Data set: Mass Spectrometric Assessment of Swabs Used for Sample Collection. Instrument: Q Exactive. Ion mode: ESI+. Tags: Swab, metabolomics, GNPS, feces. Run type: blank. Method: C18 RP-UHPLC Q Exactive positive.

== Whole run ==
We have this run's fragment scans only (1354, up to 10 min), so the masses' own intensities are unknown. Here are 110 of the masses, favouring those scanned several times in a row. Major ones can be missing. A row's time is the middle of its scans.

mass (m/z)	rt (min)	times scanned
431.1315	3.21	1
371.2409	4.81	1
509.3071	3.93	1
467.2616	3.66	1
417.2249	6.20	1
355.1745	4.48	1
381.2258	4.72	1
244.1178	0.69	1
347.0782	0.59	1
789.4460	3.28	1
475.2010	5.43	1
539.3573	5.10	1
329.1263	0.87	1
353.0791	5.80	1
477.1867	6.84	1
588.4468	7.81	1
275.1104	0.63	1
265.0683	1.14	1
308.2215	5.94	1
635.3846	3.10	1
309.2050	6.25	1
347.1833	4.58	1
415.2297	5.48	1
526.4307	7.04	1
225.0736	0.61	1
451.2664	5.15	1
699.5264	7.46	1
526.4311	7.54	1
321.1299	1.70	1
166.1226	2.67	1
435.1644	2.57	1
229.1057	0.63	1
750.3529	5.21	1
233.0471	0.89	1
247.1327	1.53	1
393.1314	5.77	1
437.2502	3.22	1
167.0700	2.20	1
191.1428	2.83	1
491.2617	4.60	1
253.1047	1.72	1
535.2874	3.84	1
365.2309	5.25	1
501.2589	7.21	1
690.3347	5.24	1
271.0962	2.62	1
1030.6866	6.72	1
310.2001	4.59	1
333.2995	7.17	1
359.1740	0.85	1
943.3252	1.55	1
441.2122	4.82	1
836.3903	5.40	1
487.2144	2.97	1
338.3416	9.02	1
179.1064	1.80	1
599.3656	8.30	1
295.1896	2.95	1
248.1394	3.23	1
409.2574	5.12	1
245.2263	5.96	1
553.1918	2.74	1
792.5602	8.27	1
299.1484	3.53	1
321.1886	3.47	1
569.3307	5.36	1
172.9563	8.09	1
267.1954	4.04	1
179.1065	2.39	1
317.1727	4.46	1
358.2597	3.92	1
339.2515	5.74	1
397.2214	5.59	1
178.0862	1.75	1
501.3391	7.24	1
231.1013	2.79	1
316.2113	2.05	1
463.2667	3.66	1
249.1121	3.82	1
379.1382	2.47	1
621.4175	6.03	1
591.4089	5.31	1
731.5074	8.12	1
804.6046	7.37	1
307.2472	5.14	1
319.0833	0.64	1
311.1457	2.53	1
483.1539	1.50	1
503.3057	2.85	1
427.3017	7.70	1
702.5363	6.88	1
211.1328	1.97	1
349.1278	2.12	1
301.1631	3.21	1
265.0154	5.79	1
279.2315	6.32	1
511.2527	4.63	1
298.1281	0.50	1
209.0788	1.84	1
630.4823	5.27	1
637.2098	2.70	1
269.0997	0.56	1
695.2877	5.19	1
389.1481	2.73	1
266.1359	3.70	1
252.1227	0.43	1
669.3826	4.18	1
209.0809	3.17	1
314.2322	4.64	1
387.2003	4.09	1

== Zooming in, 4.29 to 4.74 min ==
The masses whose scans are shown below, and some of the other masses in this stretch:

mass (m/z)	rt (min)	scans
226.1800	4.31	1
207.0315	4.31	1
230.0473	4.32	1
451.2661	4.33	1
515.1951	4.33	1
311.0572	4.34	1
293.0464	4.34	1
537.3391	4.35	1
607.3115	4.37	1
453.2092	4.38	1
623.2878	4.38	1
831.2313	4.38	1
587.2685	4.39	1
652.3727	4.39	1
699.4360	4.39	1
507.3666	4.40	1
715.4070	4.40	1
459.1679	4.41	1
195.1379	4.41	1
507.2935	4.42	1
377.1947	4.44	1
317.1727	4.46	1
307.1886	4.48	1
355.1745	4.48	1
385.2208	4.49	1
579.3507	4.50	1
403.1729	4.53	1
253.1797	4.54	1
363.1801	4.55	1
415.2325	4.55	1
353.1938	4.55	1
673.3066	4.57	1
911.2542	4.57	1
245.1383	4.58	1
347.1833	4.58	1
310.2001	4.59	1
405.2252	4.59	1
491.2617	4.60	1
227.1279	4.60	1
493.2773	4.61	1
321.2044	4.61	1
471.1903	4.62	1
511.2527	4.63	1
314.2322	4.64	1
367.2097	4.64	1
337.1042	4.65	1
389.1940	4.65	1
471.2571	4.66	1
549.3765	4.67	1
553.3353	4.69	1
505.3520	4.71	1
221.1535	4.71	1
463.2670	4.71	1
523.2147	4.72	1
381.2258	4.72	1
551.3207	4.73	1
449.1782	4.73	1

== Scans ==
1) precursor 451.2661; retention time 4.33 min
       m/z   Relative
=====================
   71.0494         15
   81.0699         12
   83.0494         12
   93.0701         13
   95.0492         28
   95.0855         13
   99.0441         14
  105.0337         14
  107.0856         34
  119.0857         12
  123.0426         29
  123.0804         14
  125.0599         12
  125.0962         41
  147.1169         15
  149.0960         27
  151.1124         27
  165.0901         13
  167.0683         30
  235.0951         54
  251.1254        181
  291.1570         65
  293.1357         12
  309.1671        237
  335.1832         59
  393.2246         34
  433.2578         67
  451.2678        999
Best ion formula, uncertain: C23H40NaO7+. This spectrum alone may not be enough to confirm it.
Peaks:
- m/z 451.2678 precursor
- m/z 433.2578 C23H38NaO6+
- m/z 393.2246 C20H34NaO6+
- m/z 335.1832 C17H28NaO5+
- m/z 309.1671 C15H26NaO5+
- m/z 293.1357 C14H22NaO5+
- m/z 291.1570 C15H24NaO4+
- m/z 251.1254 C12H20NaO4+
- m/z 235.0951 C11H16NaO4+
- m/z 167.0683 C7H12NaO3+
- m/z 165.0901 C10H13O2+
- m/z 151.1124 C10H15O+
- m/z 149.0960 C10H13O+
- m/z 147.1169 C11H15+
- m/z 125.0962 C8H13O+
- m/z 125.0599 C7H9O2+
- m/z 123.0804 C8H11O+
- m/z 123.0426 C5H8NaO2+
- m/z 119.0857 C9H11+
- m/z 107.0856 C8H11+
- m/z 105.0337 C7H5O+
- m/z 99.0441 C5H7O2+
- m/z 95.0855 C7H11+
- m/z 95.0492 C6H7O+
- m/z 93.0701 C7H9+
- m/z 83.0494 C5H7O+
- m/z 81.0699 C6H9+
- m/z 71.0494 C4H7O+

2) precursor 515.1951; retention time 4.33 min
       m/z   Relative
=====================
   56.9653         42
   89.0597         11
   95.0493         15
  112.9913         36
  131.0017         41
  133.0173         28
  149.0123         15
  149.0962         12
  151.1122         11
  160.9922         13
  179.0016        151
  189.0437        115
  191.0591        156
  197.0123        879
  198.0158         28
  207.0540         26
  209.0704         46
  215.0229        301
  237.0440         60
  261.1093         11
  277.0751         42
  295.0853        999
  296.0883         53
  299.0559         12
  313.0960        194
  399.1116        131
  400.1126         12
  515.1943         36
Tentative formulas, best first: C25H31N4O6S+ 0.11.

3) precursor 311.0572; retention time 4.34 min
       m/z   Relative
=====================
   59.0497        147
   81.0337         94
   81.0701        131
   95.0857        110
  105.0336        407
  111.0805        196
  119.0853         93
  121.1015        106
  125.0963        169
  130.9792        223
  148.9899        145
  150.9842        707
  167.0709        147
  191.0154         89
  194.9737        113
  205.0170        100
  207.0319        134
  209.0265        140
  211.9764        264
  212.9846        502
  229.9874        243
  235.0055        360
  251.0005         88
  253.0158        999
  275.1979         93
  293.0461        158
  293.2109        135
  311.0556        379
Mass differences fit H2O to 293.0461. Fragments with one fitting formula: 167.0709 C9H11O3+, 125.0963 C8H13O+, 121.1015 C9H13+, 119.0853 C9H11+, 111.0805 C7H11O+, 95.0857 C7H11+, 81.0701 C6H9+, 81.0337 C5H5O+, 59.0497 C3H7O+.

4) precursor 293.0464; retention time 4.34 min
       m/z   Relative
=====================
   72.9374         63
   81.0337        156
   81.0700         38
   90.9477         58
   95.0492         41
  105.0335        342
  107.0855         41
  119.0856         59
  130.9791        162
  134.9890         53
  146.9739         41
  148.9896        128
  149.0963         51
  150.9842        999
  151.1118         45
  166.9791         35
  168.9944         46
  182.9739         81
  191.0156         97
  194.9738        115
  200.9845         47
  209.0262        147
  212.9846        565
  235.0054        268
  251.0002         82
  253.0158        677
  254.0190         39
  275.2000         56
Probably not a sample metabolite as such: iron adduct ion, FeC13H17O4+.

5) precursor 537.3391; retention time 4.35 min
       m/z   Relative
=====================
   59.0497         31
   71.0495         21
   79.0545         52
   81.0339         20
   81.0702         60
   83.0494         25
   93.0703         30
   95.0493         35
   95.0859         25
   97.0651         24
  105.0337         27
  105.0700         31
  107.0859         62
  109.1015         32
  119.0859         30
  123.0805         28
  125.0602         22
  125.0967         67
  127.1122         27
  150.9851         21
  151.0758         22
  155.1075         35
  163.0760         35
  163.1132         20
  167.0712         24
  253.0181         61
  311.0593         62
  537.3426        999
Fragments with one fitting formula: 151.0758 C9H11O2+, 127.1122 C8H15O+, 125.0967 C8H13O+, 125.0602 C7H9O2+, 123.0805 C8H11O+, 119.0859 C9H11+, 109.1015 C8H13+, 107.0859 C8H11+, 105.0700 C8H9+, 97.0651 C6H9O+, 95.0859 C7H11+, 95.0493 C6H7O+, 93.0703 C7H9+, 83.0494 C5H7O+, 81.0702 C6H9+, 81.0339 C5H5O+, 79.0545 C6H7+, 71.0495 C4H7O+, 59.0497 C3H7O+.

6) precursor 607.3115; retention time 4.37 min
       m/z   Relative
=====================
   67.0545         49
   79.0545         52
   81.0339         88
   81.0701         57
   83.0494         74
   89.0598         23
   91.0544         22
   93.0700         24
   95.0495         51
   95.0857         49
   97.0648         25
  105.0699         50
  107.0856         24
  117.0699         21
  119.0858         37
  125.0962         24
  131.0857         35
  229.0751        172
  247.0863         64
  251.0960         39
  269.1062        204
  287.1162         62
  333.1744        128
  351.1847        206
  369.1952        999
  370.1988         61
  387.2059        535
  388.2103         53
Fragments with one fitting formula: 105.0699 C8H9+, 95.0495 C6H7O+, 83.0494 C5H7O+, 81.0701 C6H9+, 81.0339 C5H5O+, 79.0545 C6H7+.

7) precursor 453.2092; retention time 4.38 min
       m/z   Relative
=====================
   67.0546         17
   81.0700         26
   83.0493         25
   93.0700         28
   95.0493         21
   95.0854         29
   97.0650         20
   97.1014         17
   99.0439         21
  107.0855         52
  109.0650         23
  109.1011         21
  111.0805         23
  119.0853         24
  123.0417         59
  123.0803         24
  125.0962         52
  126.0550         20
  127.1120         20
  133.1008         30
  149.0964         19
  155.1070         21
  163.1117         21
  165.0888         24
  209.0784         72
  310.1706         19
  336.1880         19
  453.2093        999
Best ion formula, uncertain: C21H34NaO9+.
Peaks:
- m/z 453.2093 precursor
- m/z 209.0784 C9H14NaO4+
- m/z 165.0888 C8H14NaO2+
- m/z 163.1117 C11H15O+
- m/z 155.1070 C9H15O2+
- m/z 149.0964 C10H13O+
- m/z 133.1008 C10H13+
- m/z 127.1120 C8H15O+
- m/z 125.0962 C8H13O+
- m/z 123.0803 C8H11O+
- m/z 123.0417 C5H8NaO2+
- m/z 119.0853 C9H11+
- m/z 111.0805 C7H11O+
- m/z 109.1011 C8H13+
- m/z 109.0650 C7H9O+
- m/z 107.0855 C8H11+
- m/z 99.0439 C5H7O2+
- m/z 97.1014 C7H13+
- m/z 97.0650 C6H9O+
- m/z 95.0854 C7H11+
- m/z 95.0493 C6H7O+
- m/z 93.0700 C7H9+
- m/z 83.0493 C5H7O+
- m/z 81.0700 C6H9+
- m/z 67.0546 C5H7+

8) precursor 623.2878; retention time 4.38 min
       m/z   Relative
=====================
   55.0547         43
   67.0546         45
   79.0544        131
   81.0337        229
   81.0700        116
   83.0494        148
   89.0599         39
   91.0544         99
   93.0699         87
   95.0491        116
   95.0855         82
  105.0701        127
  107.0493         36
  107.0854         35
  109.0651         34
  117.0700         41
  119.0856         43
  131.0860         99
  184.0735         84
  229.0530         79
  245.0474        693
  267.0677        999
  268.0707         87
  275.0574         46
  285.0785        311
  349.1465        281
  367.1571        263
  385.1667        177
Fragments with one fitting formula: 131.0860 C10H11+, 105.0701 C8H9+, 95.0855 C7H11+, 95.0491 C6H7O+, 93.0699 C7H9+, 91.0544 C7H7+, 83.0494 C5H7O+, 81.0700 C6H9+, 81.0337 C5H5O+, 79.0544 C6H7+. Tentative formulas, best first: C32H47O10S+ 0.09.

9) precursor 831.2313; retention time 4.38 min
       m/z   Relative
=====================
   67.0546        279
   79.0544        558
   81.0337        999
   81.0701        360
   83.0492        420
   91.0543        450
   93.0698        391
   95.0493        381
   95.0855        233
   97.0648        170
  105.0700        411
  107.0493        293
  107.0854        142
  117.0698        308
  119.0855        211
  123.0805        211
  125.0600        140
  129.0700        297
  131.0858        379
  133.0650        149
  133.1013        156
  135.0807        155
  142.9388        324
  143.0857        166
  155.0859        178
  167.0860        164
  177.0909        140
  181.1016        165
Fragments with one fitting formula: 167.0860 C13H11+, 155.0859 C12H11+, 143.0857 C11H11+, 135.0807 C9H11O+, 133.1013 C10H13+, 131.0858 C10H11+, 129.0700 C10H9+, 125.0600 C7H9O2+, 123.0805 C8H11O+, 119.0855 C9H11+, 117.0698 C9H9+, 107.0854 C8H11+, 107.0493 C7H7O+, 105.0700 C8H9+, 97.0648 C6H9O+, 95.0855 C7H11+, 95.0493 C6H7O+, 93.0698 C7H9+, 91.0543 C7H7+, 83.0492 C5H7O+, 81.0701 C6H9+, 81.0337 C5H5O+, 79.0544 C6H7+, 67.0546 C5H7+. Often a marker: 91.0543 (benzyl or tropylium); isomers are possible.

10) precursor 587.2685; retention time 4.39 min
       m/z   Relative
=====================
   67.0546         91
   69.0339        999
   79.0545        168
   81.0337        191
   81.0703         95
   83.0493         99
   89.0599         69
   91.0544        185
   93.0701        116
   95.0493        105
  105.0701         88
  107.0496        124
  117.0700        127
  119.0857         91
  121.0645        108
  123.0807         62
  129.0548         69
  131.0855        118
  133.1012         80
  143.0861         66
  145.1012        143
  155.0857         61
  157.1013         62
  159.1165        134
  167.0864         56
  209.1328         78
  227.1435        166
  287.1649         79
C28H43O13+; most likely C28H42O13 as [M+H]+. No structure assigned.
Peaks:
- m/z 287.1649 C18H23O3+
- m/z 227.1435 C16H19O+
- m/z 209.1328 C16H17+
- m/z 167.0864 C13H11+
- m/z 159.1165 C12H15+
- m/z 157.1013 C12H13+
- m/z 155.0857 C12H11+
- m/z 145.1012 C11H13+
- m/z 143.0861 C11H11+
- m/z 133.1012 C10H13+
- m/z 131.0855 C10H11+
- m/z 129.0548 C6H9O3+
- m/z 123.0807 C8H11O+
- m/z 121.0645 C8H9O+
- m/z 119.0857 C9H11+
- m/z 117.0700 C9H9+
- m/z 107.0496 C7H7O+
- m/z 105.0701 C8H9+
- m/z 95.0493 C6H7O+
- m/z 93.0701 C7H9+
- m/z 91.0544 C7H7+
- m/z 89.0599 C4H9O2+
- m/z 83.0493 C5H7O+
- m/z 81.0703 C6H9+
- m/z 81.0337 C5H5O+
- m/z 79.0545 C6H7+
- m/z 69.0339 C4H5O+
- m/z 67.0546 C5H7+

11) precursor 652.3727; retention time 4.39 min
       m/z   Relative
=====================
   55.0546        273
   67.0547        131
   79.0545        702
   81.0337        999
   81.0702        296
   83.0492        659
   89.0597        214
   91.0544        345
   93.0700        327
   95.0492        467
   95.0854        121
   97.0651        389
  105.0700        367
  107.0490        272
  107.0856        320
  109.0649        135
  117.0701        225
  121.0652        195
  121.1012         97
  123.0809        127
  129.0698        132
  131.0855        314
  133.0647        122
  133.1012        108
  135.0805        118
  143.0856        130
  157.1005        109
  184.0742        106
Fragments with one fitting formula: 143.0856 C11H11+, 135.0805 C9H11O+, 133.1012 C10H13+, 131.0855 C10H11+, 129.0698 C10H9+, 123.0809 C8H11O+, 121.1012 C9H13+, 121.0652 C8H9O+, 117.0701 C9H9+, 109.0649 C7H9O+, 107.0856 C8H11+, 107.0490 C7H7O+, 105.0700 C8H9+, 97.0651 C6H9O+, 95.0854 C7H11+, 95.0492 C6H7O+, 93.0700 C7H9+, 91.0544 C7H7+, 89.0597 C4H9O2+, 83.0492 C5H7O+, 81.0702 C6H9+, 81.0337 C5H5O+, 79.0545 C6H7+, 67.0547 C5H7+, 55.0546 C4H7+. Often a marker: 91.0544 (benzyl or tropylium), 89.0597 (polyethylene glycol unit); isomers are possible.

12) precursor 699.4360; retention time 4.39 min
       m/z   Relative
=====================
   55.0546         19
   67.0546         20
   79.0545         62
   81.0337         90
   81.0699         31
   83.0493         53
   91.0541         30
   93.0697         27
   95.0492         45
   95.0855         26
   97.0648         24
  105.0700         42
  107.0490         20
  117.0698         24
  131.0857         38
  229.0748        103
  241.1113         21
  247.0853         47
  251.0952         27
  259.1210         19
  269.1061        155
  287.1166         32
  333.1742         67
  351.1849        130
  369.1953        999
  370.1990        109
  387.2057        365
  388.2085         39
Fragments with one fitting formula: 83.0493 C5H7O+, 81.0337 C5H5O+, 79.0545 C6H7+. Tentative formulas, best first: C34H69O10P2+ 0.18.

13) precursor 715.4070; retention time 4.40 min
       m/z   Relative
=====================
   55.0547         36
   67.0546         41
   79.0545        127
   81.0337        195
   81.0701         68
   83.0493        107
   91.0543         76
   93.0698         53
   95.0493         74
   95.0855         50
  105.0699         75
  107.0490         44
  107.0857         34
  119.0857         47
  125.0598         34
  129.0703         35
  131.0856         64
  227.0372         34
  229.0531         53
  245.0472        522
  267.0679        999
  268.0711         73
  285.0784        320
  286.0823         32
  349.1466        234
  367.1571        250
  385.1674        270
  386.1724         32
Fragments with one fitting formula: 131.0856 C10H11+, 105.0699 C8H9+, 95.0493 C6H7O+, 93.0698 C7H9+, 91.0543 C7H7+, 83.0493 C5H7O+, 81.0701 C6H9+, 81.0337 C5H5O+, 79.0545 C6H7+.

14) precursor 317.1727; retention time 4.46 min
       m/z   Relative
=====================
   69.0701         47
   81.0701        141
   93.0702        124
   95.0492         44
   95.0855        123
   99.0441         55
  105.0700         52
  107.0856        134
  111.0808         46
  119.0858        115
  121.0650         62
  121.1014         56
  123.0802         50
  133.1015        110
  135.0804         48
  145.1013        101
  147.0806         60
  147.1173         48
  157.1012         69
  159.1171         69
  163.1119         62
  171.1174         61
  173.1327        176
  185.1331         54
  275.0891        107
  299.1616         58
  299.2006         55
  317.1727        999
C17H26NaO4+; most likely C17H26O4 as [M+Na]+. No structure assigned.
Peaks:
- m/z 317.1727 precursor
- m/z 299.1616 C17H24NaO3+
- m/z 185.1331 C14H17+
- m/z 173.1327 C13H17+
- m/z 171.1174 C13H15+
- m/z 163.1119 C11H15O+
- m/z 159.1171 C12H15+
- m/z 157.1012 C12H13+
- m/z 147.1173 C11H15+
- m/z 147.0806 C10H11O+
- m/z 145.1013 C11H13+
- m/z 135.0804 C9H11O+
- m/z 133.1015 C10H13+
- m/z 123.0802 C8H11O+
- m/z 121.1014 C9H13+
- m/z 121.0650 C8H9O+
- m/z 119.0858 C9H11+
- m/z 111.0808 C7H11O+
- m/z 107.0856 C8H11+
- m/z 105.0700 C8H9+
- m/z 99.0441 C5H7O2+
- m/z 95.0855 C7H11+
- m/z 95.0492 C6H7O+
- m/z 93.0702 C7H9+
- m/z 81.0701 C6H9+
- m/z 69.0701 C5H9+

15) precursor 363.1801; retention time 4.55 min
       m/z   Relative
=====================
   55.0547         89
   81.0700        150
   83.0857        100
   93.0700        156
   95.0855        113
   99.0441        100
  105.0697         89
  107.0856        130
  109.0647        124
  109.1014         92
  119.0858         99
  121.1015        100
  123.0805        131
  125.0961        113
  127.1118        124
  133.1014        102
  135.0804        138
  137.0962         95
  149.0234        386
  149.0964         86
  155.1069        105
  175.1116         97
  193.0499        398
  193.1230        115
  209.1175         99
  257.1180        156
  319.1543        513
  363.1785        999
Best ion formula, uncertain: C20H27O6+.
Peaks:
- m/z 363.1785 precursor
- m/z 319.1543 C18H23O5+
- m/z 257.1180 C16H17O3+
- m/z 209.1175 C12H17O3+
- m/z 193.1230 C12H17O2+
- m/z 193.0499 C10H9O4+
- m/z 175.1116 C12H15O+
- m/z 155.1069 C9H15O2+
- m/z 149.0964 C10H13O+
- m/z 149.0234 C8H5O3+
- m/z 137.0962 C9H13O+
- m/z 135.0804 C9H11O+
- m/z 133.1014 C10H13+
- m/z 127.1118 C8H15O+
- m/z 125.0961 C8H13O+
- m/z 123.0805 C8H11O+
- m/z 121.1015 C9H13+
- m/z 119.0858 C9H11+
- m/z 109.1014 C8H13+
- m/z 109.0647 C7H9O+
- m/z 107.0856 C8H11+
- m/z 105.0697 C8H9+
- m/z 99.0441 C5H7O2+
- m/z 95.0855 C7H11+
- m/z 93.0700 C7H9+
- m/z 83.0857 C6H11+
- m/z 81.0700 C6H9+
- m/z 55.0547 C4H7+

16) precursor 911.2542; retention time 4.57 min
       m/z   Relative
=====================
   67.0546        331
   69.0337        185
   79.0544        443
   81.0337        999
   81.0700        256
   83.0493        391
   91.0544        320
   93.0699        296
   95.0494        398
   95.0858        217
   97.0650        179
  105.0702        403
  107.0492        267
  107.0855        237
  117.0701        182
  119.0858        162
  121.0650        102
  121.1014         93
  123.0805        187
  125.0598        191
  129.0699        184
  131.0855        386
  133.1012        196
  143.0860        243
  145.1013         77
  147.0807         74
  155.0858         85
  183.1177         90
Fragments with one fitting formula: 155.0858 C12H11+, 145.1013 C11H13+, 143.0860 C11H11+, 133.1012 C10H13+, 131.0855 C10H11+, 129.0699 C10H9+, 125.0598 C7H9O2+, 123.0805 C8H11O+, 121.1014 C9H13+, 121.0650 C8H9O+, 119.0858 C9H11+, 117.0701 C9H9+, 107.0855 C8H11+, 107.0492 C7H7O+, 105.0702 C8H9+, 97.0650 C6H9O+, 95.0858 C7H11+, 95.0494 C6H7O+, 93.0699 C7H9+, 91.0544 C7H7+, 83.0493 C5H7O+, 81.0700 C6H9+, 81.0337 C5H5O+, 79.0544 C6H7+, 69.0337 C4H5O+, 67.0546 C5H7+. Often a marker: 91.0544 (benzyl or tropylium); isomers are possible.

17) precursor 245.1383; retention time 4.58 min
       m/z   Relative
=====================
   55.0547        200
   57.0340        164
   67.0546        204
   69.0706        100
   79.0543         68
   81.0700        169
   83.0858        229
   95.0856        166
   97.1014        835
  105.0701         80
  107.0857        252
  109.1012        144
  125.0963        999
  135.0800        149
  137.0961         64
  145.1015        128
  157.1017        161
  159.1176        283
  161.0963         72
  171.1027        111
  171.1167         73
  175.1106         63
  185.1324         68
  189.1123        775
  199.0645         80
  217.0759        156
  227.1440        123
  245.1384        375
Composition C12H21O5+; not identified further.
Peaks:
- m/z 245.1384 precursor
- m/z 189.1123 C9H17O4+
- m/z 161.0963 C11H13O+
- m/z 145.1015 C11H13+
- m/z 137.0961 C9H13O+
- m/z 135.0800 C9H11O+
- m/z 125.0963 C8H13O+
- m/z 109.1012 C8H13+
- m/z 107.0857 C8H11+
- m/z 105.0701 C8H9+
- m/z 97.1014 C7H13+
- m/z 95.0856 C7H11+
- m/z 83.0858 C6H11+
- m/z 81.0700 C6H9+
- m/z 79.0543 C6H7+
- m/z 69.0706 C5H9+
- m/z 67.0546 C5H7+
- m/z 57.0340 C3H5O+
- m/z 55.0547 C4H7+

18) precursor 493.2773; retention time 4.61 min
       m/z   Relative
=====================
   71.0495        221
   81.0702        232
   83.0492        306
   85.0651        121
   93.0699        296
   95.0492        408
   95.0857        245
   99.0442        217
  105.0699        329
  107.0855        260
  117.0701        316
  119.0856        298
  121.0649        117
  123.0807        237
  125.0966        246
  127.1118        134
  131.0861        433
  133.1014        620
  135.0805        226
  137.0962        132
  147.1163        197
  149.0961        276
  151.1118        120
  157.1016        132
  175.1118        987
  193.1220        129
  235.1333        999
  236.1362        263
Fragments with one fitting formula: 157.1016 C12H13+, 151.1118 C10H15O+, 149.0961 C10H13O+, 147.1163 C11H15+, 137.0962 C9H13O+, 135.0805 C9H11O+, 133.1014 C10H13+, 131.0861 C10H11+, 127.1118 C8H15O+, 125.0966 C8H13O+, 123.0807 C8H11O+, 121.0649 C8H9O+, 119.0856 C9H11+, 117.0701 C9H9+, 107.0855 C8H11+, 105.0699 C8H9+, 99.0442 C5H7O2+, 95.0857 C7H11+, 95.0492 C6H7O+, 93.0699 C7H9+, 85.0651 C5H9O+, 83.0492 C5H7O+, 81.0702 C6H9+, 71.0495 C4H7O+. Tentative formulas, best first: C27H41O8+ 0.12; C25H42NaO8+ 0.10.

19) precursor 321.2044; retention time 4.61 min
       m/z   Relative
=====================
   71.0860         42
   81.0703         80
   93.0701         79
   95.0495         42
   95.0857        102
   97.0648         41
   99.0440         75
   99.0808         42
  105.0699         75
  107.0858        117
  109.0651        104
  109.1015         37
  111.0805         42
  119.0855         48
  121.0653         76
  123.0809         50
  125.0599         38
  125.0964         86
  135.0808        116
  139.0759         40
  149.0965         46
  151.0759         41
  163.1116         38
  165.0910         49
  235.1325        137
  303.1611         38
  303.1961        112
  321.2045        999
Level 4: C19H29O4+.
Peaks:
- m/z 321.2045 precursor
- m/z 303.1961 C19H27O3+
- m/z 235.1325 C14H19O3+
- m/z 165.0910 C10H13O2+
- m/z 163.1116 C11H15O+
- m/z 151.0759 C9H11O2+
- m/z 149.0965 C10H13O+
- m/z 139.0759 C8H11O2+
- m/z 135.0808 C9H11O+
- m/z 125.0964 C8H13O+
- m/z 125.0599 C7H9O2+
- m/z 123.0809 C8H11O+
- m/z 121.0653 C8H9O+
- m/z 119.0855 C9H11+
- m/z 111.0805 C7H11O+
- m/z 109.1015 C8H13+
- m/z 109.0651 C7H9O+
- m/z 107.0858 C8H11+
- m/z 105.0699 C8H9+
- m/z 99.0808 C6H11O+
- m/z 99.0440 C5H7O2+
- m/z 97.0648 C6H9O+
- m/z 95.0857 C7H11+
- m/z 95.0495 C6H7O+
- m/z 93.0701 C7H9+
- m/z 81.0703 C6H9+
- m/z 71.0860 C5H11+

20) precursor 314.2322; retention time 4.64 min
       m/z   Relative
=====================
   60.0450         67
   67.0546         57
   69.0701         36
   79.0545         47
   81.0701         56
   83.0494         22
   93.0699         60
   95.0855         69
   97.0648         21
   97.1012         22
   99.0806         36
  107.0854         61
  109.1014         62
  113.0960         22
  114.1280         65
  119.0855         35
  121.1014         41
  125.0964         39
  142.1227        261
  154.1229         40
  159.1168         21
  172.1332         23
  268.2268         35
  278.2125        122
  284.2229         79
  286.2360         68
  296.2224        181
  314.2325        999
Composition C17H32NO4+; not identified further.
Peaks:
- m/z 314.2325 precursor
- m/z 296.2224 C17H30NO3+
- m/z 284.2229 C16H30NO3+
- m/z 278.2125 C17H28NO2+
- m/z 268.2268 C16H30NO2+
- m/z 172.1332 C9H18NO2+
- m/z 159.1168 C12H15+
- m/z 154.1229 C9H16NO+
- m/z 142.1227 C8H16NO+
- m/z 125.0964 C8H13O+
- m/z 121.1014 C9H13+
- m/z 119.0855 C9H11+
- m/z 114.1280 C7H16N+
- m/z 113.0960 C7H13O+
- m/z 109.1014 C8H13+
- m/z 107.0854 C8H11+
- m/z 99.0806 C6H11O+
- m/z 97.1012 C7H13+
- m/z 97.0648 C6H9O+
- m/z 95.0855 C7H11+
- m/z 93.0699 C7H9+
- m/z 83.0494 C5H7O+
- m/z 81.0701 C6H9+
- m/z 79.0545 C6H7+
- m/z 69.0701 C5H9+
- m/z 67.0546 C5H7+
- m/z 60.0450 C2H6NO+

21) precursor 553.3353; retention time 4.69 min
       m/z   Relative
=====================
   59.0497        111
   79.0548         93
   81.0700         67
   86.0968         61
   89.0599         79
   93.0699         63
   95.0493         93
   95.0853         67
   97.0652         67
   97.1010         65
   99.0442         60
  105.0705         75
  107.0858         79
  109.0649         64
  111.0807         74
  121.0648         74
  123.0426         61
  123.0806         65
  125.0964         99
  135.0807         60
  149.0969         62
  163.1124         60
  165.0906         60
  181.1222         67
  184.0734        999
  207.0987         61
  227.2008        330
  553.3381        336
Fragments with one fitting formula: 163.1124 C11H15O+, 135.0807 C9H11O+, 125.0964 C8H13O+, 123.0806 C8H11O+, 121.0648 C8H9O+, 111.0807 C7H11O+, 109.0649 C7H9O+, 107.0858 C8H11+, 105.0705 C8H9+, 99.0442 C5H7O2+, 97.1010 C7H13+, 97.0652 C6H9O+, 95.0853 C7H11+, 95.0493 C6H7O+, 93.0699 C7H9+, 89.0599 C4H9O2+, 86.0968 C5H12N+, 81.0700 C6H9+, 79.0548 C6H7+, 59.0497 C3H7O+. Tentative formulas, best first: C30H49O9+ 0.43.

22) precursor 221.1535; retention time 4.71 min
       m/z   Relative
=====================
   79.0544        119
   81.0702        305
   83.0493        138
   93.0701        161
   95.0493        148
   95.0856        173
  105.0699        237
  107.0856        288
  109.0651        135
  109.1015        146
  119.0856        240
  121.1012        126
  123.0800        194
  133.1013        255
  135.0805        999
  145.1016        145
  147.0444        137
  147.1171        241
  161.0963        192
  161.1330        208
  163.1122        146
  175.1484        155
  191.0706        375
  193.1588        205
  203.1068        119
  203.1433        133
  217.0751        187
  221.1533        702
Composition C14H21O2+; not identified further.
Peaks:
- m/z 221.1533 precursor
- m/z 203.1433 C14H19O+
- m/z 193.1588 C13H21O+
- m/z 175.1484 C13H19+
- m/z 163.1122 C11H15O+
- m/z 161.1330 C12H17+
- m/z 161.0963 C11H13O+
- m/z 147.1171 C11H15+
- m/z 145.1016 C11H13+
- m/z 135.0805 C9H11O+
- m/z 133.1013 C10H13+
- m/z 123.0800 C8H11O+
- m/z 121.1012 C9H13+
- m/z 119.0856 C9H11+
- m/z 109.1015 C8H13+
- m/z 109.0651 C7H9O+
- m/z 107.0856 C8H11+
- m/z 105.0699 C8H9+
- m/z 95.0856 C7H11+
- m/z 95.0493 C6H7O+
- m/z 93.0701 C7H9+
- m/z 83.0493 C5H7O+
- m/z 81.0702 C6H9+
- m/z 79.0544 C6H7+

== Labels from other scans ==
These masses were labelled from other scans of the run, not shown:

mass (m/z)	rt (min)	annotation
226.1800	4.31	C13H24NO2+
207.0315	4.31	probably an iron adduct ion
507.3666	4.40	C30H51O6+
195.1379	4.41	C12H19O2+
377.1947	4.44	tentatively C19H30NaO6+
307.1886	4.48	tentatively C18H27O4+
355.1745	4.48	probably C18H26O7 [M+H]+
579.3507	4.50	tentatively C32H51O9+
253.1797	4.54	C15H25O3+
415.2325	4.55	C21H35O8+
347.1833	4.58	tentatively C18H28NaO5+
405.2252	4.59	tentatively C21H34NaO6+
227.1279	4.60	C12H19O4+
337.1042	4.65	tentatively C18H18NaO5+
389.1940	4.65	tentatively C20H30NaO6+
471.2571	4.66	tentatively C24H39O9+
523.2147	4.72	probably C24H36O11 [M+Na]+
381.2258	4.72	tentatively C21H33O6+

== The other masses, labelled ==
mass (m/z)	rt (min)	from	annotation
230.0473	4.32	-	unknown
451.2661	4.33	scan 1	tentatively C23H40NaO7+
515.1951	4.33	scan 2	unknown
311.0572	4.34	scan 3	unknown
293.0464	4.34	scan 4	probably an iron adduct ion
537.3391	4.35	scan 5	unknown
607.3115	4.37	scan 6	unknown
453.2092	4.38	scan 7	tentatively C21H34NaO9+
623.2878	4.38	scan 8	unknown
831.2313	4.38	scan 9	unknown
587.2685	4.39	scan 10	probably C28H42O13 [M+H]+
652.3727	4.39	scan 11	unknown
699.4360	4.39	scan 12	unknown
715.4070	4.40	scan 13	unknown
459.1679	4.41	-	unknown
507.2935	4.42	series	likely an ethoxylated polymer, in a series 44.026 Da apart in neutral mass
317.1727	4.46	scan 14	probably C17H26O4 [M+Na]+
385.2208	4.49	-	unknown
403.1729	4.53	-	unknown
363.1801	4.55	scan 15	tentatively C20H27O6+
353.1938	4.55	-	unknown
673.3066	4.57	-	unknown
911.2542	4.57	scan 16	unknown
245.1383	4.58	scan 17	C12H21O5+
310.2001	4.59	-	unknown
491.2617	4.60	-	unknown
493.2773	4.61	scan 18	unknown
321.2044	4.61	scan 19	C19H29O4+
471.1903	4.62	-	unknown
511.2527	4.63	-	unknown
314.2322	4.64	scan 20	C17H32NO4+
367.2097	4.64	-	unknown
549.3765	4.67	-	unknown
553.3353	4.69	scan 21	unknown
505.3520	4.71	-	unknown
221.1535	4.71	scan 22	C14H21O2+
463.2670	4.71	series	likely an ethoxylated polymer, in a series 44.026 Da apart in neutral mass
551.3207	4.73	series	likely an ethoxylated polymer, in a series 44.026 Da apart in neutral mass
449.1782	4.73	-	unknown